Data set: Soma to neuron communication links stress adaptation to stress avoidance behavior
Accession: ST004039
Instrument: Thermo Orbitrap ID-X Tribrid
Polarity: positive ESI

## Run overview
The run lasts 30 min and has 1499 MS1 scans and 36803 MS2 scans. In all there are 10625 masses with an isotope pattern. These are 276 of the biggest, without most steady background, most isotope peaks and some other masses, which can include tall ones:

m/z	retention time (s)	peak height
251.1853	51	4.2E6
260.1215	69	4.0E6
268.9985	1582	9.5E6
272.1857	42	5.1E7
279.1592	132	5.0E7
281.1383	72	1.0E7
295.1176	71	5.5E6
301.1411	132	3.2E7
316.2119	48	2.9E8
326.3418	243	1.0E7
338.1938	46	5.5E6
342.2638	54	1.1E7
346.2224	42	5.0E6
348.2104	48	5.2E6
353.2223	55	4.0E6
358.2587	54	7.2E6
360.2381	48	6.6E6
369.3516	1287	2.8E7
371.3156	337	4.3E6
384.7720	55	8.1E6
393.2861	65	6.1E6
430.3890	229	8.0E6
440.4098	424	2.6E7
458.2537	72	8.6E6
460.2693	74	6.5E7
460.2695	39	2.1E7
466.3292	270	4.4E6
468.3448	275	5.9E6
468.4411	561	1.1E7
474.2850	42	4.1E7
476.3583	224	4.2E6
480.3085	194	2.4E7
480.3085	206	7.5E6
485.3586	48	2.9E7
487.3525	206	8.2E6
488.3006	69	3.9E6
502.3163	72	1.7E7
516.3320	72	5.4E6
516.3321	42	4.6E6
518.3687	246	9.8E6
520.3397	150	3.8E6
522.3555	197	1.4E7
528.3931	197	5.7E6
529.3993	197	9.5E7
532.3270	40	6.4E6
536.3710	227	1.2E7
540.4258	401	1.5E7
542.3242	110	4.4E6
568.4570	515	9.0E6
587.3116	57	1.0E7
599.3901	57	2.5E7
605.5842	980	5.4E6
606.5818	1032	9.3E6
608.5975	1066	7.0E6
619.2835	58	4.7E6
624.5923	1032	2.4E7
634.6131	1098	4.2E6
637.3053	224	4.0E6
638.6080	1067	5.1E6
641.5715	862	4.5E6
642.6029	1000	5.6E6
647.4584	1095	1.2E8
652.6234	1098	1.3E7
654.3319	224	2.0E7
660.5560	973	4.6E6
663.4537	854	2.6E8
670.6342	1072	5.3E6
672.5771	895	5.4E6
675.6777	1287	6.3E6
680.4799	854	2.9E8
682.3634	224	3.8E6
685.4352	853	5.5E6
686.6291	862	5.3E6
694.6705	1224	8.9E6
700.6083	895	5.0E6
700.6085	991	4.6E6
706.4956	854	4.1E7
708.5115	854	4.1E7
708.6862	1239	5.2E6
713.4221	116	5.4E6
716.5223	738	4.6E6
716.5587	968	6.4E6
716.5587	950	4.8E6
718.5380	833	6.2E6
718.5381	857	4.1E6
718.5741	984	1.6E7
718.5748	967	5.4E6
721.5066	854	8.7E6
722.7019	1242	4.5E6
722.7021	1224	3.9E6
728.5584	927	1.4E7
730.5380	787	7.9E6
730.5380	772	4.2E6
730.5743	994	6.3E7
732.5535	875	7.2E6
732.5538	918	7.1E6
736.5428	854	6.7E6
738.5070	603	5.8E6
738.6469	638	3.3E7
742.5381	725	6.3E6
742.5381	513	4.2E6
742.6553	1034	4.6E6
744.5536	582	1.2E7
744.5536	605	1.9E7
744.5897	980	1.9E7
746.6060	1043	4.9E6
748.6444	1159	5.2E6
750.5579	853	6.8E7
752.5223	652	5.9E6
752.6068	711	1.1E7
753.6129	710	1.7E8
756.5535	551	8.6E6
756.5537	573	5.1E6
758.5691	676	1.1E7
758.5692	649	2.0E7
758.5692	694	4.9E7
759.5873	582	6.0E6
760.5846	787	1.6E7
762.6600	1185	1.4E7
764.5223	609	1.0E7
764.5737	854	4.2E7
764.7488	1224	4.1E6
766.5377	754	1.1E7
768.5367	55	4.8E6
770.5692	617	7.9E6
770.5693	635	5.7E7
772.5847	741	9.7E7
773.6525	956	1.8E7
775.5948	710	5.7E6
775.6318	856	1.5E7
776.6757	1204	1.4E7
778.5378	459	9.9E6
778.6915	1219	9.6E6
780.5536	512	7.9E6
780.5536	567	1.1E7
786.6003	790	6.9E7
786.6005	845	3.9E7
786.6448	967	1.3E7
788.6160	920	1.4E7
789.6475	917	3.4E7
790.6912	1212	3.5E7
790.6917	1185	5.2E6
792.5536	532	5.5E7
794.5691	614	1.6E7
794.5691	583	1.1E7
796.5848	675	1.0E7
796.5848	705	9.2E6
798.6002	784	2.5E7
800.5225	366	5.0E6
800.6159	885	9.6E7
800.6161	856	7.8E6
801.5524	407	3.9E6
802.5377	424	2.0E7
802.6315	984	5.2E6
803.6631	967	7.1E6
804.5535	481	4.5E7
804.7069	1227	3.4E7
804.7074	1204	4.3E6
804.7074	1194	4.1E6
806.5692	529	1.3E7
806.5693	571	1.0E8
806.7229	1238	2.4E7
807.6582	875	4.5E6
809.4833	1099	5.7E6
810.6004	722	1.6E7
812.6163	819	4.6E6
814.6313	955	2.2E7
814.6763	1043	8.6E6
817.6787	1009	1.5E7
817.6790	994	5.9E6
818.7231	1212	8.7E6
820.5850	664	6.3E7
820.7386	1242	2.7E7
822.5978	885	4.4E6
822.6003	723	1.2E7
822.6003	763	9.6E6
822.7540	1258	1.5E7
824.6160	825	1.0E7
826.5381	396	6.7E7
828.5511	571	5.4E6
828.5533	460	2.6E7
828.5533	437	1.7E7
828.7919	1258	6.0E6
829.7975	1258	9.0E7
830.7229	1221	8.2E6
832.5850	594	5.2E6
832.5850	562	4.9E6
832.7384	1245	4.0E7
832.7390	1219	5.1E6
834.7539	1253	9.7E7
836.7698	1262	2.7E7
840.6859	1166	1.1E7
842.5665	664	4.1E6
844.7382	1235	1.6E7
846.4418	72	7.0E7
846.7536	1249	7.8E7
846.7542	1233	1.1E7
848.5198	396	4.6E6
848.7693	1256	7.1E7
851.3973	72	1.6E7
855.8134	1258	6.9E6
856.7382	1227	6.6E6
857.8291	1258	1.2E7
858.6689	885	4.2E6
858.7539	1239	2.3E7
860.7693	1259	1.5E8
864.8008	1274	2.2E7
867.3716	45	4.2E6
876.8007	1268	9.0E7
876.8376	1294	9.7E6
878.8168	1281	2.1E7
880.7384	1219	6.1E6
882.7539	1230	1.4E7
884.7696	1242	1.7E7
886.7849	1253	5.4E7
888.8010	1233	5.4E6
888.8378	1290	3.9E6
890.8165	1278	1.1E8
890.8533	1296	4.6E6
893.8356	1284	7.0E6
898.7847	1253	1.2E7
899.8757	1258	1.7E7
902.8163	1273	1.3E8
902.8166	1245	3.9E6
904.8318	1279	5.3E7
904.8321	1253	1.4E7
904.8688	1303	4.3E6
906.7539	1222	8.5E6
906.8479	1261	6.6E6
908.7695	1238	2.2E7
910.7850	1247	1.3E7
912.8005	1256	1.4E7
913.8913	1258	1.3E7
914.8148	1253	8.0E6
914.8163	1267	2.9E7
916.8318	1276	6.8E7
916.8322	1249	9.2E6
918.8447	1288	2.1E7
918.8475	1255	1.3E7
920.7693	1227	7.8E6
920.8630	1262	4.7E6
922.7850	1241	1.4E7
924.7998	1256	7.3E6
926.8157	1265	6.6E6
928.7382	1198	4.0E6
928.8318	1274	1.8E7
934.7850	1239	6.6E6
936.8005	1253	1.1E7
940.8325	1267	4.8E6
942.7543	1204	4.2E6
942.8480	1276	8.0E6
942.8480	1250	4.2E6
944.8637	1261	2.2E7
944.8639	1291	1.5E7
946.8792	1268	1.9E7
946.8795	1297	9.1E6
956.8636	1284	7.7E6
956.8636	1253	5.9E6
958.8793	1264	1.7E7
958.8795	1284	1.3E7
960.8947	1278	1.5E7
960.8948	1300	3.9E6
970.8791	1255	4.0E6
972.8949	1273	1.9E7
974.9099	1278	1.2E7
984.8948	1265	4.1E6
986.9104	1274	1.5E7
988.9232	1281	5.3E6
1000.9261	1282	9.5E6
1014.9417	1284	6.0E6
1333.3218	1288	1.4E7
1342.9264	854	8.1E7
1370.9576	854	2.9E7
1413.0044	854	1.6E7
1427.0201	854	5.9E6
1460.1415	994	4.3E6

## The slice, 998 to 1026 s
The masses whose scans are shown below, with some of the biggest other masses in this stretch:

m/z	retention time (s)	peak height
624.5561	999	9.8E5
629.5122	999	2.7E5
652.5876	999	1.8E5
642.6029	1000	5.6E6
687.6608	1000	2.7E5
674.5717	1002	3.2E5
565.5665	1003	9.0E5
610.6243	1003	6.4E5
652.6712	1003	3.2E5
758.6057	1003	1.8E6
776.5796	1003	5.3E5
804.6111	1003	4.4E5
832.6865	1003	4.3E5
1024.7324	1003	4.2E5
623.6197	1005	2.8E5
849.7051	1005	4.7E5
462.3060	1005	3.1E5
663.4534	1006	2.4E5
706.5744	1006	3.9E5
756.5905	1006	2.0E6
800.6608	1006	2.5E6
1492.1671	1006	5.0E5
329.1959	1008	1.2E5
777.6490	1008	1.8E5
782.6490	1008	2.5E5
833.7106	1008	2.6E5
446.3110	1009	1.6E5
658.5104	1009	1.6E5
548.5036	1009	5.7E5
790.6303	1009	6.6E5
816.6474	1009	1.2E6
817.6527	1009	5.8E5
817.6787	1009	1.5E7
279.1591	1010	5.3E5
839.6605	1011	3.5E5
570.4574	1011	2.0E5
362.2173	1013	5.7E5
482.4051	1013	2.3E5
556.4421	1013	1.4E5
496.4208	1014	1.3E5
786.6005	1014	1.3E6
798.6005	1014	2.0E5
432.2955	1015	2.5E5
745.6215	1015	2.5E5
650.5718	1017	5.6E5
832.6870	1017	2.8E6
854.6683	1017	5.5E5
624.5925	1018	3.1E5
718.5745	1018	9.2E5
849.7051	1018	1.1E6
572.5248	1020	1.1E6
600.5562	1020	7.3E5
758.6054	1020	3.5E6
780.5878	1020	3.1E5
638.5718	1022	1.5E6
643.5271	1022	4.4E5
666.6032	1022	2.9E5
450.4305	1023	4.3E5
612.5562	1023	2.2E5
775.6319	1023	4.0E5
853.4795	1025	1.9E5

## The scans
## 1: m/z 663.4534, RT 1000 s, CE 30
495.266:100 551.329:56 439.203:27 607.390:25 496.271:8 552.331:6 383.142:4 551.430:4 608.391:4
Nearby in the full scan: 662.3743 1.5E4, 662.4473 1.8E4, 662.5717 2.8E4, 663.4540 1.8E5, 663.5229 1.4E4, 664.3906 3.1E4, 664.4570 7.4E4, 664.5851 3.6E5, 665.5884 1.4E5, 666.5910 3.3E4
Putatively Tris(2,4-di-tert-butylphenyl)phosphate (C42H63O4P, [M+H]+): CC(C)(C)c1ccc(OP(=O)(Oc2ccc(C(C)(C)C)cc2C(C)(C)C)Oc2ccc(C(C)(C)C)cc2C(C)(C)C)c(C(C)(C)C)c1. Compound class: Organic acids and derivatives > Organic phosphoric acids and derivatives.
Annotated peaks:
439.203 C26H32O4P+
495.266 C30H40O4P+
551.329 C34H48O4P+
607.390 C38H56O4P+

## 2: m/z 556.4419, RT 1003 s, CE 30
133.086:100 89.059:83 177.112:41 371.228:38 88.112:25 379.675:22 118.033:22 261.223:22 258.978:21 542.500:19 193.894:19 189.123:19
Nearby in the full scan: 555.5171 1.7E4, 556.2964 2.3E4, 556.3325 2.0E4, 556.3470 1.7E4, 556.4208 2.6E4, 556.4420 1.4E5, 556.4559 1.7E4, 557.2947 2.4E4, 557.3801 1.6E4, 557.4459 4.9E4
Composition C28H62NO9+; not identified further. Confidence 1.00. Likely class: Organooxygen compounds.
Annotated peaks:
89.059 C4H9O2+
133.086 C6H13O3+
177.112 C8H17O4+
371.228 C16H35O9+

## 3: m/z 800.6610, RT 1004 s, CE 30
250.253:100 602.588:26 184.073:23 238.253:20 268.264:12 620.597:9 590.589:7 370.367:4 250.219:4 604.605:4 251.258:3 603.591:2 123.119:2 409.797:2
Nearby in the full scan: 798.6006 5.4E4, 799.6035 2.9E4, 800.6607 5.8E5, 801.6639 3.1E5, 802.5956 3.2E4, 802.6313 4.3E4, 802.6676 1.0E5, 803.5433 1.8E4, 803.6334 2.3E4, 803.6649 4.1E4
Lipid HexCer 40:1;O3 (C46H89NO9, [M+H]+); chains and positions are not fixed. Confidence 0.95.
Annotated peaks:
238.253 C16H32N+
250.253 C17H32N+
370.367 C23H48NO2+
602.588 C40H76NO2+
620.597 C40H78NO3+

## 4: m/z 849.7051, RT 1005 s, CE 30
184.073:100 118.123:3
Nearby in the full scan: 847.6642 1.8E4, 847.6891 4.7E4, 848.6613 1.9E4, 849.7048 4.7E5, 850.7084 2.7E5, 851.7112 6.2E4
Composition C47H98N2O8P+; not identified further. Confidence 0.98. Likely class: Glycerophospholipids.
Annotated peaks:
184.073 C5H15NO4P+

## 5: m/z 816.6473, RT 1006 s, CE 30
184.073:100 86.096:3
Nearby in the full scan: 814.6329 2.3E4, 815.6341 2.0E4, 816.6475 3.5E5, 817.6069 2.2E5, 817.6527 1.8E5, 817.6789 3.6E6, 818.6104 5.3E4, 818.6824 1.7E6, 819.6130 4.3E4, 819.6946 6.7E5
Likely formula C46H90NO8P ([M+H]+, ion C46H91NO8P+). Confidence 0.99. Likely class: Glycerophospholipids.
Annotated peaks:
184.073 C5H15NO4P+

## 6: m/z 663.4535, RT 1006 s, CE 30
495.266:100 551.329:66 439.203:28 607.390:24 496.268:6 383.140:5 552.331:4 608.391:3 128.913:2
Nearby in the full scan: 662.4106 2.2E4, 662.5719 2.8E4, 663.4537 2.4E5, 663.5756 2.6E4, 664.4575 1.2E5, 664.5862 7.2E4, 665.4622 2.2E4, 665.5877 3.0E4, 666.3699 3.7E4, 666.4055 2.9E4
Neutral formula C42H63O4P ([M+H]+); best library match Tris(2,4-di-tert-butylphenyl)phosphate, SMILES CC(C)(C)c1ccc(OP(=O)(Oc2ccc(C(C)(C)C)cc2C(C)(C)C)Oc2ccc(C(C)(C)C)cc2C(C)(C)C)c(C(C)(C)C)c1. Compound class: Organic acids and derivatives > Organic phosphoric acids and derivatives.
Annotated peaks:
383.140 C22H24O4P+
439.203 C26H32O4P+
495.266 C30H40O4P+
607.390 C38H56O4P+

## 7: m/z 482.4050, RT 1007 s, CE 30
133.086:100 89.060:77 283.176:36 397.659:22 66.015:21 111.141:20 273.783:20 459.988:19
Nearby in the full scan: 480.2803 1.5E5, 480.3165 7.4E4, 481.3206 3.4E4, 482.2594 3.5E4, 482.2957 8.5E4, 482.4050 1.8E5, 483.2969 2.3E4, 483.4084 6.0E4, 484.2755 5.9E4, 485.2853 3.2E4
Likely formula C25H52O7 ([M+NH4]+, ion C25H56NO7+). Confidence 0.95. Likely class: Organooxygen compounds.
Annotated peaks:
283.176 C12H27O7+

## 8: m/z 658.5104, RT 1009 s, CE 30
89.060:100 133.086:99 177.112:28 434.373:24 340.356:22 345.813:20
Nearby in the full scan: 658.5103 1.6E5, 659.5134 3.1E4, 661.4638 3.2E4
Likely formula C33H68O11 ([M+NH4]+, ion C33H72NO11+). Confidence 0.92. Likely class: Organooxygen compounds.
Annotated peaks:
89.060 C4H9O2+
133.086 C6H13O3+
177.112 C8H17O4+

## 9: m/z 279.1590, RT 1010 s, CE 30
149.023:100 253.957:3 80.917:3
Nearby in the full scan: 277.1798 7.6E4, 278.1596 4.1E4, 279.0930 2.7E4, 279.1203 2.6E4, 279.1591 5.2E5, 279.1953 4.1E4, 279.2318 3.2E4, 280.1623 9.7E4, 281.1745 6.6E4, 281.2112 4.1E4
Composition C16H23O4+; not identified further. Confidence 1.00. Likely class: Benzene and substituted derivatives.
Annotated peaks:
149.023 C8H5O3+
Chance of each structure for C16H22O4 [M+H]+:
0.26 Dibutyl phthalate, CCCCOC(=O)c1ccccc1C(=O)OCCCC
0.06 Octyl hydrogen phthalate, CCCCCCCCOC(=O)c1ccccc1C(=O)O
0.06 Diisobutyl phthalate, CC(C)COC(=O)c1ccccc1C(=O)OCC(C)C
0.62 other

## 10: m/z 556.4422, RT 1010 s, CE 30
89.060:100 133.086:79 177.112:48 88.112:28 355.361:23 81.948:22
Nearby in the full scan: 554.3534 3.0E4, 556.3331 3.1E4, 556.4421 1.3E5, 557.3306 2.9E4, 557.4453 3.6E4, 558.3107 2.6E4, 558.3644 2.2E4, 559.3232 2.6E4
Composition C28H62NO9+; not identified further. Confidence 0.99. Likely class: Organooxygen compounds.
Annotated peaks:
89.060 C4H9O2+
133.086 C6H13O3+
177.112 C8H17O4+

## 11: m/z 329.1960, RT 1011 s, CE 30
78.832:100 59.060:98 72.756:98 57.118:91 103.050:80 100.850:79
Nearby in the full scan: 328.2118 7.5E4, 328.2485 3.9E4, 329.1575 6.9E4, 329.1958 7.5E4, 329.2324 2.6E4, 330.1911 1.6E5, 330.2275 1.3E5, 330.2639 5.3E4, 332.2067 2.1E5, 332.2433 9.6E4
Ion formula probably C17H29O6+. This ion alone may not settle the call. Some main peaks are unassigned, so the spectrum may be mixed. The spectrum may be mixed.

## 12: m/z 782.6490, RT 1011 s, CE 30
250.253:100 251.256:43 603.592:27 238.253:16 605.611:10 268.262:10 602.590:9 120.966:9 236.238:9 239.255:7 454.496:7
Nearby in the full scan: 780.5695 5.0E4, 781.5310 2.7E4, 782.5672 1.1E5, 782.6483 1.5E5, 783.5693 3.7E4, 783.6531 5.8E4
Elutes with scan 3, and together they fit one molecule, C46H89NO9, as [M+H]+ there and [M+H-H2O]+ here. The ion is then C46H88NO8+.
Annotated peaks:
238.253 C16H32N+
250.253 C17H32N+

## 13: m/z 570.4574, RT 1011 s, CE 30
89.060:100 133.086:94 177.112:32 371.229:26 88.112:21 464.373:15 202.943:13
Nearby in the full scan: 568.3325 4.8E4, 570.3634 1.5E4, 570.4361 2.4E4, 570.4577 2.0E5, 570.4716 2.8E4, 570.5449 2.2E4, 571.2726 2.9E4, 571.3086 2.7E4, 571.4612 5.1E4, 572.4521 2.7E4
Composition C29H64NO9+; not identified further. Confidence 0.97. Likely class: Organooxygen compounds.
Annotated peaks:
89.060 C4H9O2+
133.086 C6H13O3+
177.112 C8H17O4+

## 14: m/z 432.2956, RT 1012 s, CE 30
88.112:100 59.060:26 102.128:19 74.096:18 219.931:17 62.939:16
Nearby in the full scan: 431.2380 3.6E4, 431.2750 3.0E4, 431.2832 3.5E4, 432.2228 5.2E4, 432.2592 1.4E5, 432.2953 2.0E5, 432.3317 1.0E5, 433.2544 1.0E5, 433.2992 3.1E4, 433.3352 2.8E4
Ion formula probably C22H42NO7+. Confidence 0.72. The spectrum may be mixed.
Annotated peaks:
74.096 C4H12N+
88.112 C5H14N+
102.128 C6H16N+
Chance of each structure for C22H38O7 [M+NH4]+:
0.14 Ascorbyl palmitate, CCCCCCCCCCCCCCCC(=O)OCC(O)C1OC(=O)C(O)=C1O
0.86 other

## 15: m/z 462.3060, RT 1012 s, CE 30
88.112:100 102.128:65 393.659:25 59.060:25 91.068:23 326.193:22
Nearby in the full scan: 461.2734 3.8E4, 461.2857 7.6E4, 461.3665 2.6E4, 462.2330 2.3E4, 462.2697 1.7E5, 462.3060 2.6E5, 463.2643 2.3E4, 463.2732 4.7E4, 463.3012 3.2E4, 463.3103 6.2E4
Small ions: 102.128 C6H16N+, 88.112 C5H14N+, 59.060 C2H7N2+.

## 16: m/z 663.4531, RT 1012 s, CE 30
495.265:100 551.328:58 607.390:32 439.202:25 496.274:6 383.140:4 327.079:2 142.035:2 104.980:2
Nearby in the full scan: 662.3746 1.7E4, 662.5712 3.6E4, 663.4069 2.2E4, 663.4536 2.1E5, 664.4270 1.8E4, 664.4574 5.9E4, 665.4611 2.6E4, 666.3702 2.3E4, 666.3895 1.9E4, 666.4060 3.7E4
Neutral formula C42H63O4P ([M+H]+); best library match Tris(2,4-di-tert-butylphenyl)phosphate, SMILES CC(C)(C)c1ccc(OP(=O)(Oc2ccc(C(C)(C)C)cc2C(C)(C)C)Oc2ccc(C(C)(C)C)cc2C(C)(C)C)c(C(C)(C)C)c1. Belongs to Organic acids and derivatives > Organic phosphoric acids and derivatives.
Annotated peaks:
383.140 C22H24O4P+
439.202 C26H32O4P+
495.265 C30H40O4P+
551.328 C34H48O4P+
607.390 C38H56O4P+

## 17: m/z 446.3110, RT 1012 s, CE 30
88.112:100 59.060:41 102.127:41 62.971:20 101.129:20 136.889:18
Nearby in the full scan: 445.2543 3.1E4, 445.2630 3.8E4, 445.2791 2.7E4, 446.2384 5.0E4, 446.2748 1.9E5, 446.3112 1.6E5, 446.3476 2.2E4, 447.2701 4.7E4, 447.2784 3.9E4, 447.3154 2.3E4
Small ions: 102.127 C6H16N+, 88.112 C5H14N+, 59.060 C2H7N2+. The spectrum may be mixed.

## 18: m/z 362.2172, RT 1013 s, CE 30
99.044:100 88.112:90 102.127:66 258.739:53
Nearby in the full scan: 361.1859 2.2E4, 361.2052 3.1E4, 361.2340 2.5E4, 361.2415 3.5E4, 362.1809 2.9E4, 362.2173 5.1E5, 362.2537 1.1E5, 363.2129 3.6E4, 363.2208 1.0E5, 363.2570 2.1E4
Ion formula probably C17H32NO7+. A better scan would help confirm this. Confidence 0.83.
Annotated peaks:
88.112 C5H14N+
99.044 C5H7O2+
102.127 C6H16N+
Chance of each structure for C17H28O7 [M+NH4]+:
0.19 [6-oxo-6-(2-prop-2-enoyloxyethoxy)hexyl] 6-hydroxyhexanoate, C=CC(=O)OCCOC(=O)CCCCCOC(=O)CCCCCO
0.81 other

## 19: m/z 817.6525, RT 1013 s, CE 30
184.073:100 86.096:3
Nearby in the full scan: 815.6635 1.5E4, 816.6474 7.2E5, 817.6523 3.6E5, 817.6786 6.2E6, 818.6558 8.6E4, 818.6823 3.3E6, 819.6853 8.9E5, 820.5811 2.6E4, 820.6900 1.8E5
Lipid PC 38:1 (C46H90NO8P, [M+H]+); chains and positions are not fixed. The selected precursor is its M+1 isotope peak. Confidence 0.92. The spectrum may be mixed.

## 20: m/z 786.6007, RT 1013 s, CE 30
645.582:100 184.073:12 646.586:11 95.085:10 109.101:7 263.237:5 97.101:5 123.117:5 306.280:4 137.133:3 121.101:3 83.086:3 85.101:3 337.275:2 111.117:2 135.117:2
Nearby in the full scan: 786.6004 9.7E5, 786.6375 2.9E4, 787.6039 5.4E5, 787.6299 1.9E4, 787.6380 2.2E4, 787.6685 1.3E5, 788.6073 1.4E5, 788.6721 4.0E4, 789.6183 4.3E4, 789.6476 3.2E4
Composition C44H85NO8P+; not identified further. Confidence 1.00. Likely class: Glycerophospholipids.
Annotated peaks:
95.085 C7H11+
97.101 C7H13+
109.101 C8H13+
123.117 C9H15+
184.073 C5H15NO4P+
263.237 C18H31O+
645.582 C42H77O4+

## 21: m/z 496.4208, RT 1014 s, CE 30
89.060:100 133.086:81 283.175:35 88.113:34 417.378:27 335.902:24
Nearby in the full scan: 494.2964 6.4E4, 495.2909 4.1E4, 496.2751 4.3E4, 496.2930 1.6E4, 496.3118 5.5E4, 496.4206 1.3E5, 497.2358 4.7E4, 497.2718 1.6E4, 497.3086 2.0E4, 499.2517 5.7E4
Composition C26H58NO7+; not identified further. Confidence 0.92.
Annotated peaks:
283.175 C12H27O7+

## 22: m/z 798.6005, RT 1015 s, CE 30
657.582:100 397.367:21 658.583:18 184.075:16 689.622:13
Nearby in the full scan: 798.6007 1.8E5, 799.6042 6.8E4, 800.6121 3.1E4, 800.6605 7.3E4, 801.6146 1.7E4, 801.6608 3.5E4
Composition C45H85NO8P+; not identified further. Confidence 0.96. Likely class: Glycerophospholipids.
Annotated peaks:
397.367 C25H49O3+
657.582 C43H77O4+

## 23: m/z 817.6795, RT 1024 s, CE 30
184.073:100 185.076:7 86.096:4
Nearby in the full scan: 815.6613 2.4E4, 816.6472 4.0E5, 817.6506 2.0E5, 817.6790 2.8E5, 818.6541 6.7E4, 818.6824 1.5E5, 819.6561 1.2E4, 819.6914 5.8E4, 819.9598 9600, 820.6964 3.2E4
Probably SM 41:1;O3, C46H93N2O7P, as [M+H]+. This ion alone may not settle the call. Confidence 0.72.
Annotated peaks:
184.073 C5H15NO4P+

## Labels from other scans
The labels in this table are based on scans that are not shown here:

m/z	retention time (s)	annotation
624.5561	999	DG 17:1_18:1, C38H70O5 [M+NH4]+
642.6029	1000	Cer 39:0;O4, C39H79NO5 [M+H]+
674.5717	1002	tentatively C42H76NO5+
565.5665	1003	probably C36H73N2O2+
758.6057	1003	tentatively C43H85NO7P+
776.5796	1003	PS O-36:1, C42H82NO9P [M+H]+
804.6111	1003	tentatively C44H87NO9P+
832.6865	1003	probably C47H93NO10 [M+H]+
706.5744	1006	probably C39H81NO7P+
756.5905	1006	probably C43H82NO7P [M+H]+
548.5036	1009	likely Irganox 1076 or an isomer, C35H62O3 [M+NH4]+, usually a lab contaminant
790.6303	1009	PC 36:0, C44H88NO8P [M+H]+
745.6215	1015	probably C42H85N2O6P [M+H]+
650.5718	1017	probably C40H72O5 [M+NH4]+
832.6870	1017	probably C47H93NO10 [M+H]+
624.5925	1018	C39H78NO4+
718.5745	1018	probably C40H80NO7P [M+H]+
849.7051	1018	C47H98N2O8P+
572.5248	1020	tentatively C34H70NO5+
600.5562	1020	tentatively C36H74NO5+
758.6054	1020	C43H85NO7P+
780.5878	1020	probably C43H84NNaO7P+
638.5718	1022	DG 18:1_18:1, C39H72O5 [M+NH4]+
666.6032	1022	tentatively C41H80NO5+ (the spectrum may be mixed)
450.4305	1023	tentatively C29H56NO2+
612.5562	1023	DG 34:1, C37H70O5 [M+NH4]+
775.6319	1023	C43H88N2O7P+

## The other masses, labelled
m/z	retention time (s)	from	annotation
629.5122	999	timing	probably [M+Na]+ of the molecule that gives 624.5561 (DG 17:1_18:1)
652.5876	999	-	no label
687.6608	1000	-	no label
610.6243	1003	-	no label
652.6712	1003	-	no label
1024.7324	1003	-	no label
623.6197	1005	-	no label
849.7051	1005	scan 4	C47H98N2O8P+
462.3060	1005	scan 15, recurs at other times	no label (perhaps background, or a peak's tail)
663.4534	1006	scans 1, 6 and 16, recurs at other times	putatively Tris(2,4-di-tert-butylphenyl)phosphate, C42H63O4P [M+H]+, usually a lab contaminant (perhaps background, or a peak's tail)
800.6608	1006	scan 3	HexCer 40:1;O3, C46H89NO9 [M+H]+
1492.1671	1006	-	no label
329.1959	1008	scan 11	tentatively C17H29O6+ (the spectrum may be mixed)
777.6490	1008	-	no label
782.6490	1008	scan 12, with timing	probably [M+H-H2O]+ of the molecule that gives 800.6608 (HexCer 40:1;O3)
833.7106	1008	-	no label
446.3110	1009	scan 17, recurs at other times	no label (perhaps background, or a peak's tail)
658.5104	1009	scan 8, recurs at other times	probably C33H68O11 [M+NH4]+ (perhaps background, or a peak's tail)
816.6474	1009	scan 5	probably C46H90NO8P [M+H]+
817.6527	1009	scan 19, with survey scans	probably an isotope peak of 816.6474
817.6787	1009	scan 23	likely SM 41:1;O3, C46H93N2O7P [M+H]+
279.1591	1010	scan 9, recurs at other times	C16H23O4+ (perhaps background, or a peak's tail)
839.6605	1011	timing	probably [M+Na]+ of the molecule that gives 817.6787 (likely SM 41:1;O3)
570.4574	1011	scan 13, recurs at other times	C29H64NO9+ (perhaps background, or a peak's tail)
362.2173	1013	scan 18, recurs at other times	tentatively C17H32NO7+ (perhaps background, or a peak's tail)
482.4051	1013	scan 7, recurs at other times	probably C25H52O7 [M+NH4]+ (perhaps background, or a peak's tail)
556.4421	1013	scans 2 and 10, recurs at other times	C28H62NO9+ (perhaps background, or a peak's tail)
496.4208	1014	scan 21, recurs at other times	C26H58NO7+ (perhaps background, or a peak's tail)
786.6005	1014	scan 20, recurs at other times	C44H85NO8P+ (perhaps background, or a peak's tail)
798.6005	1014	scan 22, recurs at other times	C45H85NO8P+ (perhaps background, or a peak's tail)
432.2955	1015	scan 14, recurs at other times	tentatively C22H42NO7+ (the spectrum may be mixed) (perhaps background, or a peak's tail)
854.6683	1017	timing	probably [M+Na]+ of the molecule that gives 832.6870 (C47H93NO10)
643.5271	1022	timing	probably [M+Na]+ of the molecule that gives 638.5718 (DG 18:1_18:1)
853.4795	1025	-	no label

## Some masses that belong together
- At 999 s, 2 masses probably come from one molecule, DG 17:1_18:1 (C38H70O5): 624.5561 [M+NH4]+ and 629.5122 [M+Na]+.
- At 1006 s, 2 masses probably come from one molecule, HexCer 40:1;O3 (C46H89NO9): 800.6608 [M+H]+ and 782.6490 [M+H-H2O]+.
- At 1009 s, 2 masses probably come from one molecule, likely SM 41:1;O3 (C46H93N2O7P): 817.6787 [M+H]+ and 839.6605 [M+Na]+.
- At 1017 s, 2 masses probably come from one molecule, C47H93NO10: 832.6870 [M+H]+ and 854.6683 [M+Na]+.
- At 1022 s, 2 masses probably come from one molecule, DG 18:1_18:1 (C39H72O5): 638.5718 [M+NH4]+ and 643.5271 [M+Na]+.